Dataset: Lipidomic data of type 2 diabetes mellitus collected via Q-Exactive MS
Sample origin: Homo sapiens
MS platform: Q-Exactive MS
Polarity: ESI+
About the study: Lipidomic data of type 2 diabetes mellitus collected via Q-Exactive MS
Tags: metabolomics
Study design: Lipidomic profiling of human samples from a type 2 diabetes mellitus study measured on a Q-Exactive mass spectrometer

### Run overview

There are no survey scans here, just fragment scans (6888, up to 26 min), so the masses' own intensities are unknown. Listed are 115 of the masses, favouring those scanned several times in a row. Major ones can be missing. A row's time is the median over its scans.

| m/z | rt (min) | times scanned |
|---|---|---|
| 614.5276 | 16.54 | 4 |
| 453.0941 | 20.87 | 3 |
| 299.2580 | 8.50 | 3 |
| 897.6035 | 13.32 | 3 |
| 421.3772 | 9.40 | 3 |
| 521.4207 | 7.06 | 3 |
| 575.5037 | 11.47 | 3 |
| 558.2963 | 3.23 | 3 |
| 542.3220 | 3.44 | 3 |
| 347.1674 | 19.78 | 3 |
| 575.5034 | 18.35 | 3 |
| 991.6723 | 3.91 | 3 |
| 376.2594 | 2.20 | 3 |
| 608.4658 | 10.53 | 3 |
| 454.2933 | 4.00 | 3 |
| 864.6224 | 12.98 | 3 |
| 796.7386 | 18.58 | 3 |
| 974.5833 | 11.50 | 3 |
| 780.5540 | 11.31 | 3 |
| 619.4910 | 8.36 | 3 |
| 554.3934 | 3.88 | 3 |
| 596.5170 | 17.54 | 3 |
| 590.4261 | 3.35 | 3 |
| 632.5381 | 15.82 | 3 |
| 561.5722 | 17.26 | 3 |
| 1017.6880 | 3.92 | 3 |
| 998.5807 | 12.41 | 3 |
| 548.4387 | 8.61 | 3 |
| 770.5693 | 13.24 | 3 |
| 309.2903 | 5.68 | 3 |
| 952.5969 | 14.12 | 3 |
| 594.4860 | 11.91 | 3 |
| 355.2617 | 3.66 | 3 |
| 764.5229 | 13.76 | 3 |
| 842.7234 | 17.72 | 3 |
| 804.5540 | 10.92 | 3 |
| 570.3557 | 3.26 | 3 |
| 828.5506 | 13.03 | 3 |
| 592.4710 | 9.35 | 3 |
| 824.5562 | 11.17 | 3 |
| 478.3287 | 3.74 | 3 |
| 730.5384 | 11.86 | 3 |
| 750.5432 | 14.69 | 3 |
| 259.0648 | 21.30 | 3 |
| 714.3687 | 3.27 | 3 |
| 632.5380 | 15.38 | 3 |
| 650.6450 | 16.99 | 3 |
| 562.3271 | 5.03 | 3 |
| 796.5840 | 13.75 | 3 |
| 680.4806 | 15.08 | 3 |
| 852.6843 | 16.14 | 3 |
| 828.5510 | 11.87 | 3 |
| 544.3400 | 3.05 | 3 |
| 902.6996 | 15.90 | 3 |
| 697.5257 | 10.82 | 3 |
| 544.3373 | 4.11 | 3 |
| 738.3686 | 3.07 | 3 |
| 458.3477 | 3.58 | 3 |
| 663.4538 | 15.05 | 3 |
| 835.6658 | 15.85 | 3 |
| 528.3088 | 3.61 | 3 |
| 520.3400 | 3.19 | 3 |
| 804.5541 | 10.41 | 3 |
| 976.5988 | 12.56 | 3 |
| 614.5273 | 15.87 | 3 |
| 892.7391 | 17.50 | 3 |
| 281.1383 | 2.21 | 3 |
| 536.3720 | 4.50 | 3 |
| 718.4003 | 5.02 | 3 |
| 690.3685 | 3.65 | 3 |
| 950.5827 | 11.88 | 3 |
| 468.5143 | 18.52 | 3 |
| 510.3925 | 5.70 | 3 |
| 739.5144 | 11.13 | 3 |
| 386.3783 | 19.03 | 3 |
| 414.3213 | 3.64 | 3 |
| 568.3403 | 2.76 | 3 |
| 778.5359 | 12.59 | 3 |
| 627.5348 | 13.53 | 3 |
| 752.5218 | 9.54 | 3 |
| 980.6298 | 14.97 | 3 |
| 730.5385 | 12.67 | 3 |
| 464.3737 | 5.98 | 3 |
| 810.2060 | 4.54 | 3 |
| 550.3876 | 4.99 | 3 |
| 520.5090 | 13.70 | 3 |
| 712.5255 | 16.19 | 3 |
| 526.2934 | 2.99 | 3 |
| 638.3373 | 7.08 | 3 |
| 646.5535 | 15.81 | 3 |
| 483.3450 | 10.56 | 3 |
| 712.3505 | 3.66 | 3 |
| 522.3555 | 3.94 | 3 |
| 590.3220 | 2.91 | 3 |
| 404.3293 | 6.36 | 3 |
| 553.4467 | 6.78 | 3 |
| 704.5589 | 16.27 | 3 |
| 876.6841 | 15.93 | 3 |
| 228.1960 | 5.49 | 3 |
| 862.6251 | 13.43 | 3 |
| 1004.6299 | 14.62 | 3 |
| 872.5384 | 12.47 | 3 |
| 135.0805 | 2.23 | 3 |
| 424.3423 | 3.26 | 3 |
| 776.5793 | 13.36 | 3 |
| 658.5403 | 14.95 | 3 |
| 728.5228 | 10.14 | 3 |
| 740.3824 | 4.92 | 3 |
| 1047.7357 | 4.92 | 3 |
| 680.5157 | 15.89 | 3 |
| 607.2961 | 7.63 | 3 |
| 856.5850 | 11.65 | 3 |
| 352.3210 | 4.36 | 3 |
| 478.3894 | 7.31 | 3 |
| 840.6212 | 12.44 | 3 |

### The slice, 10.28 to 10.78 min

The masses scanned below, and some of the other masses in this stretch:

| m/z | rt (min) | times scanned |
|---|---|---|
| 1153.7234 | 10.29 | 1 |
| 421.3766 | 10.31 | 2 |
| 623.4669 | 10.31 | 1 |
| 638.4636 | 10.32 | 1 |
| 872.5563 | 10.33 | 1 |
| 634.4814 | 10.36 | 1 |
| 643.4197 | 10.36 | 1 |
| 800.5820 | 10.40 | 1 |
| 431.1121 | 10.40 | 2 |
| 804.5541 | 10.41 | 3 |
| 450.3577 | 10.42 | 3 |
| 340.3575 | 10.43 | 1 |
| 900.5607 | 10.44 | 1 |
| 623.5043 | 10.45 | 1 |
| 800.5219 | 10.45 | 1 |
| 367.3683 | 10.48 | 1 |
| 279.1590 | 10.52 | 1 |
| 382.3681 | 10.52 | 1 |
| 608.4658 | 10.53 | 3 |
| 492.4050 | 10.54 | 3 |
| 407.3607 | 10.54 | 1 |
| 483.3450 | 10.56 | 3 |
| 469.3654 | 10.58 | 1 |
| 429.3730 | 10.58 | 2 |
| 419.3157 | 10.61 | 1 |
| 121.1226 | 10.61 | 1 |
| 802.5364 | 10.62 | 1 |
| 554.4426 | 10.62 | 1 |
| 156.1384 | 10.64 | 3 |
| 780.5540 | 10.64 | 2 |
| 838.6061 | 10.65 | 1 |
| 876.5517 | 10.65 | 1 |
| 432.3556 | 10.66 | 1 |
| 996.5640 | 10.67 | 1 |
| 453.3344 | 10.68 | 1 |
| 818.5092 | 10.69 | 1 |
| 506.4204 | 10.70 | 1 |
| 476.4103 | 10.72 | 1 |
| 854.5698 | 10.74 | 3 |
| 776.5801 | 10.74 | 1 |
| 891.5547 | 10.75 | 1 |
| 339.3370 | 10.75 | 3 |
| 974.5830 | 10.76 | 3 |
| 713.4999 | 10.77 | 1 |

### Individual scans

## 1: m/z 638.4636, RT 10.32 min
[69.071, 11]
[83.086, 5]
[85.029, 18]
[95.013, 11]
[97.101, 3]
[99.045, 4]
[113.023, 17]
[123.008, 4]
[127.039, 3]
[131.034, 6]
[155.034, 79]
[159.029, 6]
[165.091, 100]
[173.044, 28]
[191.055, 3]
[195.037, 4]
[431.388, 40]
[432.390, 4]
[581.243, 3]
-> [M+NH4]+ of C36H60O8; probably COC(=O)C1OC(Oc2c(C)c(C)c3c(c2C)CCC(C)(CCCC(C)CCCC(C)CCCC(C)C)O3)C(O)C(O)C1O or a near isomer.
Peak assignments: m/z 69.071 C5H9+ | m/z 83.086 C6H11+ | m/z 85.029 C4H5O2+ | m/z 95.013 C5H3O2+ | m/z 99.045 C5H7O2+ | m/z 113.023 C5H5O3+ | m/z 131.034 C5H7O4+ | m/z 155.034 C7H7O4+ | m/z 159.029 C6H7O5+ | m/z 165.091 C10H13O2+ | m/z 173.044 C7H9O5+

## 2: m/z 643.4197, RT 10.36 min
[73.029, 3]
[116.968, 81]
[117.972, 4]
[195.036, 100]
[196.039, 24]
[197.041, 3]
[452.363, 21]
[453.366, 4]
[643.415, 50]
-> Appears at about the same time as scan 1, and together they fit one molecule, C36H60O8, as [M+NH4]+ there and [M+Na]+ here. That would make the ion C36H60NaO8+.

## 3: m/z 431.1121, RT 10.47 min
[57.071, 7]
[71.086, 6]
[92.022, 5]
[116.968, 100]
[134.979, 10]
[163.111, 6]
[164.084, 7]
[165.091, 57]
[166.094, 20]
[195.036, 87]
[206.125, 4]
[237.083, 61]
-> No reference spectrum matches. Formula: undetermined. Fragments with one fitting formula: 71.086 C5H11+, 57.071 C4H9+.

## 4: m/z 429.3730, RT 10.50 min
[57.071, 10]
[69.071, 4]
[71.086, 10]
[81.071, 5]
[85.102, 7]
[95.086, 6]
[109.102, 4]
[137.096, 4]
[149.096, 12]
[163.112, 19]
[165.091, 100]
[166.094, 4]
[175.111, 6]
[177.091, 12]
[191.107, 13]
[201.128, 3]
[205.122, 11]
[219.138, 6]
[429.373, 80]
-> C29H49O2+; most likely C29H48O2 as [M+H]+. No structure assigned.
Peak assignments: m/z 57.071 C4H9+ | m/z 71.086 C5H11+ | m/z 81.071 C6H9+ | m/z 85.102 C6H13+ | m/z 95.086 C7H11+ | m/z 137.096 C9H13O+ | m/z 149.096 C10H13O+ | m/z 163.112 C11H15O+ | m/z 165.091 C10H13O2+ | m/z 175.111 C12H15O+ | m/z 177.091 C11H13O2+ | m/z 191.107 C12H15O2+ | m/z 205.122 C13H17O2+ | m/z 219.138 C14H19O2+ | m/z 429.373 C29H49O2+ precursor

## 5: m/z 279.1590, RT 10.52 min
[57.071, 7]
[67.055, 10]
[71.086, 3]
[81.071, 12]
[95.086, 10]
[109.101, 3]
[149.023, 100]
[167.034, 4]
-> [M+H]+ of C16H22O4; a weak lead is Dibutyl phthalate, CCCCOC(=O)c1ccccc1C(=O)OCCCC or something close to it.
Peak assignments: m/z 57.071 C4H9+ | m/z 67.055 C5H7+ | m/z 81.071 C6H9+ | m/z 95.086 C7H11+ | m/z 149.023 C8H5O3+ | m/z 167.034 C8H7O4+

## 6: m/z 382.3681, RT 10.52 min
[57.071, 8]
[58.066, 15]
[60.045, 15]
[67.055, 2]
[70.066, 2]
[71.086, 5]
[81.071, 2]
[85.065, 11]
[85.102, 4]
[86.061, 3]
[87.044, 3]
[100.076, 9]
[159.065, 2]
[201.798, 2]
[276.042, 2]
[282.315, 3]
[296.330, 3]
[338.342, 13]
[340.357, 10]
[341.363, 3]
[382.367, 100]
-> Ion formula probably C24H48NO2+.
Peak assignments: m/z 57.071 C4H9+ | m/z 58.066 C3H8N+ | m/z 60.045 C2H6NO+ | m/z 67.055 C5H7+ | m/z 70.066 C4H8N+ | m/z 71.086 C5H11+ | m/z 81.071 C6H9+ | m/z 85.065 C5H9O+ | m/z 85.102 C6H13+ | m/z 86.061 C4H8NO+ | m/z 87.044 C4H7O2+ | m/z 100.076 C5H10NO+ | m/z 382.367 C24H48NO2+ precursor

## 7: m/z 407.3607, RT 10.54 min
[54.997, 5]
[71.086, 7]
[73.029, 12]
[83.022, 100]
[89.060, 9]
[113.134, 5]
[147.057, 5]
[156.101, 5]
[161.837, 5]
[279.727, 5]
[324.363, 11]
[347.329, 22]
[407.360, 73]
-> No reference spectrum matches. Formula: undetermined. Fragments with one fitting formula: 89.060 C4H9O2+, 73.029 C3H5O2+, 71.086 C5H11+.

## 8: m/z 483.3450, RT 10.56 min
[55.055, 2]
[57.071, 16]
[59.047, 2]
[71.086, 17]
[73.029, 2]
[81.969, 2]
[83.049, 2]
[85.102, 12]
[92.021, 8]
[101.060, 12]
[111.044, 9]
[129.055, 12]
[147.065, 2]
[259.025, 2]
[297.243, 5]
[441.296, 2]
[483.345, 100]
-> C29H48NaO4+; most likely C29H48O4 as [M+Na]+. No structure assigned. Class: Benzene and substituted derivatives. This ion alone may not settle the call.
Peak assignments: m/z 55.055 C4H7+ | m/z 57.071 C4H9+ | m/z 71.086 C5H11+ | m/z 73.029 C3H5O2+ | m/z 83.049 C5H7O+ | m/z 85.102 C6H13+ | m/z 101.060 C5H9O2+ | m/z 111.044 C6H7O2+ | m/z 129.055 C6H9O3+ | m/z 147.065 C6H11O4+ | m/z 297.243 C18H33O3+ | m/z 483.345 C29H48NaO4+ precursor

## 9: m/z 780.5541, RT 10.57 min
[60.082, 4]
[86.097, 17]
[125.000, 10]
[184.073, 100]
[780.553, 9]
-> Fragments are those of a phosphatidylcholine. Mass fits PC 36:5, C44H78NO8P, as [M+H]+. Sum composition; the individual chains are not resolved.
Peak assignments: m/z 86.097 C5H12N+ | m/z 125.000 C2H6O4P+ | m/z 184.073 C5H15NO4P+ | m/z 780.553 C44H79NO8P+ precursor

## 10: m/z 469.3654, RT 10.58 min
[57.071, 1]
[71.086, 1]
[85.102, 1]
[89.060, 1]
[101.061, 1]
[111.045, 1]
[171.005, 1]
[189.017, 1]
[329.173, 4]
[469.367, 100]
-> Ion formula probably C29H50NaO3+. This scan alone may not settle the call.

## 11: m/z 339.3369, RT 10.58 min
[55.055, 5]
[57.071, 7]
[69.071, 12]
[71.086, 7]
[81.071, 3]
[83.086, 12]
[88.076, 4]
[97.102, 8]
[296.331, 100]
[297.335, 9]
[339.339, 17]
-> The ion is C21H43N2O+.

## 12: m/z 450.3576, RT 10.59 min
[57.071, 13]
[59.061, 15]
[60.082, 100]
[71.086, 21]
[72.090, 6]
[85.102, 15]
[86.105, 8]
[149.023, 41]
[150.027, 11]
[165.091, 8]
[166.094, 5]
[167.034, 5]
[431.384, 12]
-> Ion formula probably C27H48NO4+. This ion alone may not settle the call.
Peak assignments: m/z 57.071 C4H9+ | m/z 71.086 C5H11+ | m/z 85.102 C6H13+ | m/z 149.023 C8H5O3+ | m/z 165.091 C10H13O2+ | m/z 167.034 C8H7O4+

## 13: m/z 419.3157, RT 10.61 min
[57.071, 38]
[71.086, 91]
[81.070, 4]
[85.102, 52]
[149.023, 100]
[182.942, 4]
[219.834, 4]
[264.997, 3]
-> C26H43O4+; most likely C26H42O4 as [M+H]+. No structure assigned.
Peak assignments: m/z 57.071 C4H9+ | m/z 71.086 C5H11+ | m/z 85.102 C6H13+ | m/z 149.023 C8H5O3+

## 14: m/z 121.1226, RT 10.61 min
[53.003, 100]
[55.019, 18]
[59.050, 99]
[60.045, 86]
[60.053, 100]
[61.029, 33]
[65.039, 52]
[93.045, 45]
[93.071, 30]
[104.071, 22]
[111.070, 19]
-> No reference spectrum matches. Formula: undetermined.

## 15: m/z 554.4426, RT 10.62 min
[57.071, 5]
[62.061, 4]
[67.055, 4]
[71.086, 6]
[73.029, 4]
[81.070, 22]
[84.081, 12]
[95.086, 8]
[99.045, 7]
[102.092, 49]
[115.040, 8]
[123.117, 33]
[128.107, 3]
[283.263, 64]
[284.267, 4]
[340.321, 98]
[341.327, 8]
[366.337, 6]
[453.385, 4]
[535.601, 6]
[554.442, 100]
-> The ion is C32H60NO6+.

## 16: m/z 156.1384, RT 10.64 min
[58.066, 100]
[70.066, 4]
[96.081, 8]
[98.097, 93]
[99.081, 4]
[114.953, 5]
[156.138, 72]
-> [M+H]+ of C9H17NO; best candidate, uncertain: Triacetonamine, CC1(C)CC(=O)CC(C)(C)N1.
Structure candidates for C9H17NO [M+H]+, most likely first: Triacetonamine, CC1(C)CC(=O)CC(C)(C)N1: 66% | none of these: 34%
Peak assignments: m/z 58.066 C3H8N+ (loss of C6H10O) | m/z 96.081 C6H10N+ (loss of C3H8O) | m/z 98.097 C6H12N+ (loss of C3H6O) | m/z 156.138 C9H18NO+ precursor

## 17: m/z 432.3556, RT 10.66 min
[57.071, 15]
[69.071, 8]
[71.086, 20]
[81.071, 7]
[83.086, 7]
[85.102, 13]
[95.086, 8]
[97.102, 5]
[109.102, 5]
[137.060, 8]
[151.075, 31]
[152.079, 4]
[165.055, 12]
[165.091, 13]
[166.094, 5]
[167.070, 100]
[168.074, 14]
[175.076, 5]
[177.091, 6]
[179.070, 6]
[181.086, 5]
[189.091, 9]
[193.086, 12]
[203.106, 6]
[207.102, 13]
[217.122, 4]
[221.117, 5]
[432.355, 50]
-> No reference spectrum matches. Formula: undetermined. Fragments with one fitting formula: 95.086 C7H11+, 85.102 C6H13+, 83.086 C6H11+, 81.071 C6H9+, 71.086 C5H11+, 69.071 C5H9+.

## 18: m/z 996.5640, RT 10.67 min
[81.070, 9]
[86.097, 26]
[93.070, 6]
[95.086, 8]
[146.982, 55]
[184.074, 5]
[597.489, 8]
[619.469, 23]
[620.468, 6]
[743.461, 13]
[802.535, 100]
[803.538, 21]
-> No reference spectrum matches. Formula: undetermined. Fragments with one fitting formula: 95.086 C7H11+, 93.070 C7H9+, 86.097 C5H12N+, 81.070 C6H9+.

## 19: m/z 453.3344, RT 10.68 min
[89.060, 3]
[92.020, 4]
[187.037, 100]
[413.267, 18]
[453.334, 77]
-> C28H46NaO3+; most likely C28H46O3 as [M+Na]+. No structure assigned. This ion alone may not settle the call.
Peak assignments: m/z 187.037 C9H8NaO3+ | m/z 453.334 C28H46NaO3+ precursor

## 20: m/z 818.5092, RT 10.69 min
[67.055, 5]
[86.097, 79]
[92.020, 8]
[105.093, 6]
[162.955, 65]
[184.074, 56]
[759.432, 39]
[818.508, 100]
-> Comes out with scan 9, and the two masses fit one molecule, C44H78NO8P, as [M+H]+ there and [M+K]+ here. Without that clue: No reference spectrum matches. Formula: undetermined. Fragments with one fitting formula: 86.097 C5H12N+, 67.055 C5H7+.

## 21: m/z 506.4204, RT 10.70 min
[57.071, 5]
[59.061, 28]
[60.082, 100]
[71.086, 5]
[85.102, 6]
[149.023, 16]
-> Ion formula probably C31H56NO4+. The call may need more than this one scan.
Peak assignments: m/z 57.071 C4H9+ | m/z 71.086 C5H11+ | m/z 85.102 C6H13+ | m/z 149.023 C8H5O3+

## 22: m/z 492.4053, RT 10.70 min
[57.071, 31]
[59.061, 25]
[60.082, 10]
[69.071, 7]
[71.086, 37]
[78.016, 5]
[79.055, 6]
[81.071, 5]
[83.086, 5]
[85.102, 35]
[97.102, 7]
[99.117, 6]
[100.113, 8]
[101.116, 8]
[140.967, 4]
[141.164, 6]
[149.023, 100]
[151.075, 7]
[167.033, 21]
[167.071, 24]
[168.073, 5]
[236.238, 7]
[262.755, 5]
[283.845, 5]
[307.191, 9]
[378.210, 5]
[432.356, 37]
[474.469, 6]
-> [M+NH4]+ of C30H50O4; a weak lead is Diundecyl phthalate, CCCCCCCCCCCOC(=O)c1ccccc1C(=O)OCCCCCCCCCCC or something close to it.
Peak assignments: m/z 57.071 C4H9+ | m/z 69.071 C5H9+ | m/z 71.086 C5H11+ | m/z 79.055 C6H7+ | m/z 81.071 C6H9+ | m/z 83.086 C6H11+ | m/z 85.102 C6H13+ | m/z 97.102 C7H13+ | m/z 99.117 C7H15+ | m/z 141.164 C10H21+ | m/z 149.023 C8H5O3+ | m/z 151.075 C9H11O2+ | m/z 167.071 C9H11O3+ | m/z 236.238 C16H30N+ | m/z 307.191 C18H27O4+

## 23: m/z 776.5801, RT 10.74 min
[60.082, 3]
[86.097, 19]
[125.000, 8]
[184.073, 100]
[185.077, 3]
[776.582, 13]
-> C42H83NO9P+; most likely C42H82NO9P as [M+H]+. No structure assigned. Class: Glycerophospholipids.
Peak assignments: m/z 86.097 C5H12N+ | m/z 125.000 C2H6O4P+ | m/z 184.073 C5H15NO4P+ | m/z 776.582 C42H83NO9P+ precursor

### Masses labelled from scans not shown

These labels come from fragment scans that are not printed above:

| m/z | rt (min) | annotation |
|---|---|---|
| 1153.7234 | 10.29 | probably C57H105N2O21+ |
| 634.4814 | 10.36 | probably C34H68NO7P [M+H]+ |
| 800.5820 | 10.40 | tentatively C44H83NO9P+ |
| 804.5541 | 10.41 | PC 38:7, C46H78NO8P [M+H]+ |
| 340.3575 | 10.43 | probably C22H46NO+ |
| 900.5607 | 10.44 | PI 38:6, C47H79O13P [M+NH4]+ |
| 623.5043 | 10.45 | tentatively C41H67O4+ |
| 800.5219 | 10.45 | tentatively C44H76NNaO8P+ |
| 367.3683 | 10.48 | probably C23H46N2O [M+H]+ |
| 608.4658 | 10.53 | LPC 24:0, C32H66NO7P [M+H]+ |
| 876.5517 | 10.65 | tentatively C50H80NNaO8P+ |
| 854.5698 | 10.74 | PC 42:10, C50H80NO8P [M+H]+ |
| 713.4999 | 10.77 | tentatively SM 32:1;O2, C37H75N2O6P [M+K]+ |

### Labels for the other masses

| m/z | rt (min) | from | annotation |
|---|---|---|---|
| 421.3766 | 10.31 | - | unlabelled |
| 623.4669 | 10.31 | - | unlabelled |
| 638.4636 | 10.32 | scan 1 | likely COC(=O)C1OC(Oc2c(C)c(C)c3c(c2C)CCC(C)(CCCC(C)CCCC(C)CCCC(C)C)O3)C(O)C(O)C1O or an isomer, C36H60O8 [M+NH4]+ |
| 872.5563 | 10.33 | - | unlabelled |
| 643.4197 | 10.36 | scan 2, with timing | probably [M+Na]+ of the molecule that gives 638.4636 (C36H60O8) |
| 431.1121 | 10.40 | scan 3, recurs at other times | unlabelled (perhaps background, or a peak's tail) |
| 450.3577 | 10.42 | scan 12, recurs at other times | tentatively C27H48NO4+ (perhaps background, or a peak's tail) |
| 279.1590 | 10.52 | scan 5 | tentatively Dibutyl phthalate or an isomer, C16H22O4 [M+H]+, usually a lab contaminant |
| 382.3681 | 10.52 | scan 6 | tentatively C24H48NO2+ |
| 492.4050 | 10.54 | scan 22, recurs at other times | tentatively Diundecyl phthalate or an isomer, C30H50O4 [M+NH4]+, usually a lab contaminant (perhaps background, or a peak's tail) |
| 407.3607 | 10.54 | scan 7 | unlabelled |
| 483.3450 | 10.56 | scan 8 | probably C29H48O4 [M+Na]+ |
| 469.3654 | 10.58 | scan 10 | tentatively C29H50NaO3+ |
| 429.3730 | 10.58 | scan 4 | probably C29H48O2 [M+H]+ |
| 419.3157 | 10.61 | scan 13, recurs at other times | probably C26H42O4 [M+H]+ (perhaps background, or a peak's tail) |
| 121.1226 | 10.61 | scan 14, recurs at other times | unlabelled (perhaps background, or a peak's tail) |
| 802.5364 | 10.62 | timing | probably [M+Na]+ of the molecule that gives 780.5540 (PC 36:5) |
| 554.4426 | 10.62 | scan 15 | probably C32H60NO6+ |
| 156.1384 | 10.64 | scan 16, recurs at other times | tentatively Triacetonamine, C9H17NO [M+H]+, usually a lab contaminant (perhaps background, or a peak's tail) |
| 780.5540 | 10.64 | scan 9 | PC 36:5, C44H78NO8P [M+H]+ |
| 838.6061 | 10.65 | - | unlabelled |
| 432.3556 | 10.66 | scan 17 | unlabelled |
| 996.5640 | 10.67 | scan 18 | unlabelled |
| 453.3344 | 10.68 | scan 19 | probably C28H46O3 [M+Na]+ |
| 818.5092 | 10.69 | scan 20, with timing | probably [M+K]+ of the molecule that gives 780.5540 (PC 36:5) |
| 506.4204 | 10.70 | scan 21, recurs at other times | tentatively C31H56NO4+ (perhaps background, or a peak's tail) |
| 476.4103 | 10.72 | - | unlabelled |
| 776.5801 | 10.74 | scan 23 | probably C42H82NO9P [M+H]+ |
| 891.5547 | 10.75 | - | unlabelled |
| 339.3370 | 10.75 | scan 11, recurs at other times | probably C21H43N2O+ (perhaps background, or a peak's tail) |
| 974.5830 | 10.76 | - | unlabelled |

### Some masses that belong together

- At 10.32 min, 2 masses probably come from one molecule, likely COC(=O)C1OC(Oc2c(C)c(C)c3c(c2C)CCC(C)(CCCC(C)CCCC(C)CCCC(C)C)O3)C(O)C(O)C1O or an isomer (C36H60O8): 638.4636 [M+NH4]+ and 643.4197 [M+Na]+.
- At 10.64 min, 3 masses probably come from one molecule, PC 36:5 (C44H78NO8P): 780.5540 [M+H]+, 802.5364 [M+Na]+ and 818.5092 [M+K]+.